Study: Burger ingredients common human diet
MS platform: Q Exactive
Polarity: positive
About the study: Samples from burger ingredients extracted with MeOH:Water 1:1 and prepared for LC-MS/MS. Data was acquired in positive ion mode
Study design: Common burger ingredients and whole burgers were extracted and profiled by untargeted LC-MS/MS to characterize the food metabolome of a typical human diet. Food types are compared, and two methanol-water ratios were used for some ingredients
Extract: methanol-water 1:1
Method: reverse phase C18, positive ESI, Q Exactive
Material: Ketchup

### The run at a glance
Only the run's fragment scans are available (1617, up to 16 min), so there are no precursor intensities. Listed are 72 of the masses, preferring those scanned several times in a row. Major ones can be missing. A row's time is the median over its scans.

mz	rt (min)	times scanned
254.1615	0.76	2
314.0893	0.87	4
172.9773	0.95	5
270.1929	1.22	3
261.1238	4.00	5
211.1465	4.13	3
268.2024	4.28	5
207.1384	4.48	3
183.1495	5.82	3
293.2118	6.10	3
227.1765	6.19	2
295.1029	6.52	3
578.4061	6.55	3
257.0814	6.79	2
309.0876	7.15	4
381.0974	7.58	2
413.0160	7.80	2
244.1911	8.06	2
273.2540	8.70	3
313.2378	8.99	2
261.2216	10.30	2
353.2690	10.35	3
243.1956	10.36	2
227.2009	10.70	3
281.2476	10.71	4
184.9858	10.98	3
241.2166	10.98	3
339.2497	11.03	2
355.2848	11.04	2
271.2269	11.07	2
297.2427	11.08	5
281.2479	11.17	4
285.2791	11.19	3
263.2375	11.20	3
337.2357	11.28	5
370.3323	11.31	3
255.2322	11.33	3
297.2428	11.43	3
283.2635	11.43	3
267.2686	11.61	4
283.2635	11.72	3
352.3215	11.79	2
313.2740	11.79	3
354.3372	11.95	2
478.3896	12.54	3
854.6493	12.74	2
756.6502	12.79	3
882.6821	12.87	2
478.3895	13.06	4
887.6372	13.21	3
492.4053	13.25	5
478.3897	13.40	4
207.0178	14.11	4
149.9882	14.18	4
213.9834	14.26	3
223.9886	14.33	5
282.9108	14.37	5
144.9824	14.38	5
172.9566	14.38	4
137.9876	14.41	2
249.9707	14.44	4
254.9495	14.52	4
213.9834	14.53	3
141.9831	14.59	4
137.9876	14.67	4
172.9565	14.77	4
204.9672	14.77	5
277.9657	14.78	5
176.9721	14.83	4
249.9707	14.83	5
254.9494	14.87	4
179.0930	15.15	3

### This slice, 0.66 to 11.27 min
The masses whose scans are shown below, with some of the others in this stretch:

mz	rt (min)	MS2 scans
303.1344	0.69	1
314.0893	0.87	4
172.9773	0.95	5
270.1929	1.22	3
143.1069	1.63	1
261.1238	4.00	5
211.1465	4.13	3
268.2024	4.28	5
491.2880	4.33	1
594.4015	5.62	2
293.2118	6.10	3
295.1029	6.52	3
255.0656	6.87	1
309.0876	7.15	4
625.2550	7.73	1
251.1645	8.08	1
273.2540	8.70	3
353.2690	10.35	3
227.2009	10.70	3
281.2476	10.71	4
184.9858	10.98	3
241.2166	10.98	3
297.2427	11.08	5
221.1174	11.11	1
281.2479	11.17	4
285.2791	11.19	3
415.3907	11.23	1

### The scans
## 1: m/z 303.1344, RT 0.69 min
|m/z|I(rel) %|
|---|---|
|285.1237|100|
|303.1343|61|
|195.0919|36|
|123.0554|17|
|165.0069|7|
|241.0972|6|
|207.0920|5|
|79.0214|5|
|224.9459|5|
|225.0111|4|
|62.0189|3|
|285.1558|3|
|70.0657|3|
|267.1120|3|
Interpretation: [M+H]+ of C16H18N2O4; a weak lead is Aspergillspin B, OCC(O)C(O)CC(O)c1nccc2c1[nH]c1ccccc12 or something close to it. Confidence 0.51.
Peak assignments:
  303.1343 = C16H19N2O4+ (precursor)
  285.1237 = C16H17N2O3+ (H2O lost)
  241.0972 = C14H13N2O2+ (C2H6O2 lost)
  207.0920 = C14H11N2+
  195.0919 = C13H11N2+
  123.0554 = C6H7N2O+
Ranked candidates for C16H18N2O4 [M+H]+:
  Aspergillspin B, OCC(O)C(O)CC(O)c1nccc2c1[nH]c1ccccc12: 0.32
  none of these: 0.68

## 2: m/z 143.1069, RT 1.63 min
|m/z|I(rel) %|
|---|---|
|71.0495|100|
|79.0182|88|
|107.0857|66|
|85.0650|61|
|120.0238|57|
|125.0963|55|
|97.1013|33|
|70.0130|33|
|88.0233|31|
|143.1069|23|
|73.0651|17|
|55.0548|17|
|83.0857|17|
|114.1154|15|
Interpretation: Likely formula C8H14O2 ([M+H]+, ion C8H15O2+). Confidence 0.83.
Peak assignments:
  143.1069 = C8H15O2+ (precursor)
  125.0963 = C8H13O+ (H2O lost)
  107.0857 = C8H11+ (2 H2O lost)
  97.1013 = C7H13+ (CH2O2 lost)
  85.0650 = C5H9O+ (C3H6O lost)
  83.0857 = C6H11+ (C2H4O2 lost)
  73.0651 = C4H9O+ (C4H6O lost)
  71.0495 = C4H7O+ (C4H8O lost)
  55.0548 = C4H7+ (C4H8O2 lost)

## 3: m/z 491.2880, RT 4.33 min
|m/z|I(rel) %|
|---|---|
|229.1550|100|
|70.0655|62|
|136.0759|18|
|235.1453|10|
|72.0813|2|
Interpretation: Tentative composition C25H39N4O6+. Confidence 0.89.
Peak assignments:
  235.1453 = C13H19N2O2+
  229.1550 = C11H21N2O3+
  136.0759 = C8H10NO+
  70.0655 = C4H8N+

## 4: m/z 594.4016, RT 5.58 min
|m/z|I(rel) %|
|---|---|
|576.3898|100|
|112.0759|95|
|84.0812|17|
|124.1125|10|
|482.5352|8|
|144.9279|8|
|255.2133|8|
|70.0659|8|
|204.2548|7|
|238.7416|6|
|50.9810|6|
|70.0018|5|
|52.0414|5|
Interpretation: Likely formula C33H55NO8 ([M+H]+, ion C33H56NO8+). Confidence 0.81. Likely class: Steroids and steroid derivatives.
Peak assignments:
  576.3898 = C33H54NO7+ (H2O lost)
  124.1125 = C8H14N+
  112.0759 = C6H10NO+
  84.0812 = C5H10N+
  70.0659 = C4H8N+

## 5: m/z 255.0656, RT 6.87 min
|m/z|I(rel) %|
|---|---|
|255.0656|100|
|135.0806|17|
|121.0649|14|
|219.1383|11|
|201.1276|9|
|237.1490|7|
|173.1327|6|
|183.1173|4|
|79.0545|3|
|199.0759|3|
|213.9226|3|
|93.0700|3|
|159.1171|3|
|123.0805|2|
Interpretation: Tentative composition C15H11O4+.

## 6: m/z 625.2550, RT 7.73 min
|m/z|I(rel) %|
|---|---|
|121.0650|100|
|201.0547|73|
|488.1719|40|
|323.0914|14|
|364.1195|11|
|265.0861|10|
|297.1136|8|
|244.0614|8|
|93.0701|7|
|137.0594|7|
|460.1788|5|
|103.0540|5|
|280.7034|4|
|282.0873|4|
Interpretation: [M+H]+ of C36H36N2O8; a weak lead is Cannabisin D, COc1cc(C2c3cc(O)c(OC)cc3C=C(C(=O)NCCc3ccc(O)cc3)C2C(=O)NCCc2ccc(O)cc2)ccc1O or something close to it. Confidence 0.51.
Peak assignments:
  488.1719 = C28H26NO7+
  364.1195 = C21H18NO5+
  323.0914 = C19H15O5+
  297.1136 = C18H17O4+
  265.0861 = C17H13O3+
  244.0614 = C13H10NO4+
  201.0547 = C12H9O3+
  137.0594 = C8H9O2+
  121.0650 = C8H9O+
  103.0540 = C8H7+
  93.0701 = C7H9+
Ranked candidates for C36H36N2O8 [M+H]+:
  Cannabisin D, COc1cc(C2c3cc(O)c(OC)cc3C=C(C(=O)NCCc3ccc(O)cc3)C2C(=O)NCCc2ccc(O)cc2)ccc1O: 0.32
  COc1cc(C2c3cc(O)c(OC)cc3C(=CC(=O)NCCc3ccc(O)cc3)C2C(=O)NCCc2ccc(O)cc2)ccc1O: 0.08
  Grossamide or its isomer, COc1cc(C2Oc3c(OC)cc(C=CC(=O)NCCc4ccc(O)cc4)cc3C2C(=O)NCCc2ccc(O)cc2)ccc1O: 0.06
  Heliotropamide, COc1cc(C=C2C(=O)N(CCc3ccc(O)cc3)C(c3ccc(O)c(OC)c3)C2C(=O)NCCc2ccc(O)cc2)ccc1O: 0.03
  COc1cc(C=C(C(=O)NCCc2ccc(O)cc2)C(=Cc2ccc(O)c(OC)c2)C(=O)NCCc2ccc(O)cc2)ccc1O: 0.03
  none of these: 0.48

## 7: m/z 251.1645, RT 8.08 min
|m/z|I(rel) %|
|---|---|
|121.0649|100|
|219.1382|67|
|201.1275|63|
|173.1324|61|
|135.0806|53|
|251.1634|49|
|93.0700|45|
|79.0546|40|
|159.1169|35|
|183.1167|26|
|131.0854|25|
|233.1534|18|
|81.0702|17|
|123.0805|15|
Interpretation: The ion is C15H23O3+. This scan alone may not settle the call. Confidence 0.97.
Peak assignments:
  251.1634 = C15H23O3+ (precursor)
  233.1534 = C15H21O2+ (H2O lost)
  219.1382 = C14H19O2+ (CH4O lost)
  201.1275 = C14H17O+
  183.1167 = C14H15+
  173.1324 = C13H17+ (C2H6O3 lost)
  159.1169 = C12H15+ (C3H8O3 lost)
  135.0806 = C9H11O+
  131.0854 = C10H11+
  123.0805 = C8H11O+
  121.0649 = C8H9O+
  93.0700 = C7H9+
  81.0702 = C6H9+
  79.0546 = C6H7+

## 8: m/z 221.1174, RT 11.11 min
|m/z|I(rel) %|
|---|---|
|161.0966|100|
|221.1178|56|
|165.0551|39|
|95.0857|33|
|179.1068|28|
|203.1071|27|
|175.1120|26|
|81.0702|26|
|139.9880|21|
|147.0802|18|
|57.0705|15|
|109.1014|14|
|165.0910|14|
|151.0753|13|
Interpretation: Tentative composition C13H17O3+. This spectrum alone may not be enough to confirm it. Confidence 0.84.
Peak assignments:
  221.1178 = C13H17O3+ (precursor)
  203.1071 = C13H15O2+ (H2O lost)
  179.1068 = C11H15O2+ (C2H2O lost)
  175.1120 = C12H15O+ (CH2O2 lost)
  165.0910 = C10H13O2+ (C3H4O lost)
  165.0551 = C9H9O3+ (C4H8 lost)
  161.0966 = C11H13O+ (C2H4O2 lost)
  151.0753 = C9H11O2+ (C4H6O lost)
  147.0802 = C10H11O+ (C3H6O2 lost)
  109.1014 = C8H13+
  95.0857 = C7H11+
  81.0702 = C6H9+
  57.0705 = C4H9+

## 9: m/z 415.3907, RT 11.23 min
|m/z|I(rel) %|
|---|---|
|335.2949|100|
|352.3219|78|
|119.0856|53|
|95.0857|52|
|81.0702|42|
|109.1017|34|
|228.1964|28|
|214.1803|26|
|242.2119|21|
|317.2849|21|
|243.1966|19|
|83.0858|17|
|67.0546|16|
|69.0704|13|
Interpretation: Small ions: 119.0856 C9H11+, 109.1017 C8H13+, 95.0857 C7H11+, 83.0858 C6H11+, 81.0702 C6H9+, 69.0704 C5H9+, 67.0546 C5H7+. Formula candidates: C24H51N2O3+, score 0.21.

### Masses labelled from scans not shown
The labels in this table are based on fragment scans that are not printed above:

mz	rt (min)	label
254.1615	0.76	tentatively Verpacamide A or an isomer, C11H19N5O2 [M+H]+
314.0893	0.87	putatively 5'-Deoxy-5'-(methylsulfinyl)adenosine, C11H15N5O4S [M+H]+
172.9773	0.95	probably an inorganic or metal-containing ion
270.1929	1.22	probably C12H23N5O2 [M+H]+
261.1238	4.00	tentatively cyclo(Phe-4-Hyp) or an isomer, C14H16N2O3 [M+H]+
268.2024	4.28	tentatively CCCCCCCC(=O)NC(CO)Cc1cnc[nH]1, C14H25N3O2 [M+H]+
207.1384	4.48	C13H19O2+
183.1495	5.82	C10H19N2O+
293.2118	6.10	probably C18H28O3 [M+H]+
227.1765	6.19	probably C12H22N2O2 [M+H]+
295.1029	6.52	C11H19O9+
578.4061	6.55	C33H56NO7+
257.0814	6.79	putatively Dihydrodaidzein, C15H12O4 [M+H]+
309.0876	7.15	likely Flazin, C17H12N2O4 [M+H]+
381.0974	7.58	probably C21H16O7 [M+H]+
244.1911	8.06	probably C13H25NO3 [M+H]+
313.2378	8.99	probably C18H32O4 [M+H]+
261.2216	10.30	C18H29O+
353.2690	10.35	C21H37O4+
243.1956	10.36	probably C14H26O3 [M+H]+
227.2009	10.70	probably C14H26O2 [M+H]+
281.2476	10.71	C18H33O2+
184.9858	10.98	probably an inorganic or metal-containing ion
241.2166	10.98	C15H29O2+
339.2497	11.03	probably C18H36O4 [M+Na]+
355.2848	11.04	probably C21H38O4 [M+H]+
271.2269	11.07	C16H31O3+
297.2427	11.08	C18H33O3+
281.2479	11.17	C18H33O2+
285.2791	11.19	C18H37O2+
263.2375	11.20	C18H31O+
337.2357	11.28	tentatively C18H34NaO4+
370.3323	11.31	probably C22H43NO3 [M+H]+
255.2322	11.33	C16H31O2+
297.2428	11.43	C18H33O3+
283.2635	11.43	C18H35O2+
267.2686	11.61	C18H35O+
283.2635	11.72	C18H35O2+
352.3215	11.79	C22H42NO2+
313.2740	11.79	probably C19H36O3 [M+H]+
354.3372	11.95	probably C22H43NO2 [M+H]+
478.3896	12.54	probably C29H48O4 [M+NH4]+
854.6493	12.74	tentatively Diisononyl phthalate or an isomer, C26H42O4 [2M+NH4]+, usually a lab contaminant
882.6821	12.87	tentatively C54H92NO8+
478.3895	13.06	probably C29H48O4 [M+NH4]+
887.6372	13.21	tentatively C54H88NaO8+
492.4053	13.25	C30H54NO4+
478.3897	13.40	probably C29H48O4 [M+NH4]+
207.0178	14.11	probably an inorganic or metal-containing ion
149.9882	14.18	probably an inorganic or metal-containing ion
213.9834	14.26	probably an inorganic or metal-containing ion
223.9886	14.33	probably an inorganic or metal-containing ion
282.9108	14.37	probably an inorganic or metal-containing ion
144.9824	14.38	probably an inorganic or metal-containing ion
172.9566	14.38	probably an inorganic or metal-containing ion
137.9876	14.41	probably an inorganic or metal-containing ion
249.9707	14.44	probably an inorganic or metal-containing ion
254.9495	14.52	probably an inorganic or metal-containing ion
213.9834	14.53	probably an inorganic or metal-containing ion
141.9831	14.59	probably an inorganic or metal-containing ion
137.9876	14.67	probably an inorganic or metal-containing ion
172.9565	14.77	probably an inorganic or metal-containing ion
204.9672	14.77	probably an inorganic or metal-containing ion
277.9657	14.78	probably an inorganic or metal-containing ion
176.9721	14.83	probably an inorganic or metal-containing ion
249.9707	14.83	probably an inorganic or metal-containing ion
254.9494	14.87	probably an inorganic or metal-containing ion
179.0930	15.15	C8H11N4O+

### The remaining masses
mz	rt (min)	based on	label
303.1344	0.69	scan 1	tentatively Aspergillspin B or an isomer, C16H18N2O4 [M+H]+
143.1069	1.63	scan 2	probably C8H14O2 [M+H]+
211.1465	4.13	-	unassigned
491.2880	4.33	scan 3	tentatively C25H39N4O6+
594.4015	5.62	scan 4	probably C33H55NO8 [M+H]+
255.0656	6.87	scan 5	tentatively C15H11O4+
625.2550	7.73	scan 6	tentatively Cannabisin D or an isomer, C36H36N2O8 [M+H]+
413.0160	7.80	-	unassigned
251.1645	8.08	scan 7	probably C15H23O3+
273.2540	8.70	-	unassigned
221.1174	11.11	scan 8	tentatively C13H17O3+
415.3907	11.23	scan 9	unassigned
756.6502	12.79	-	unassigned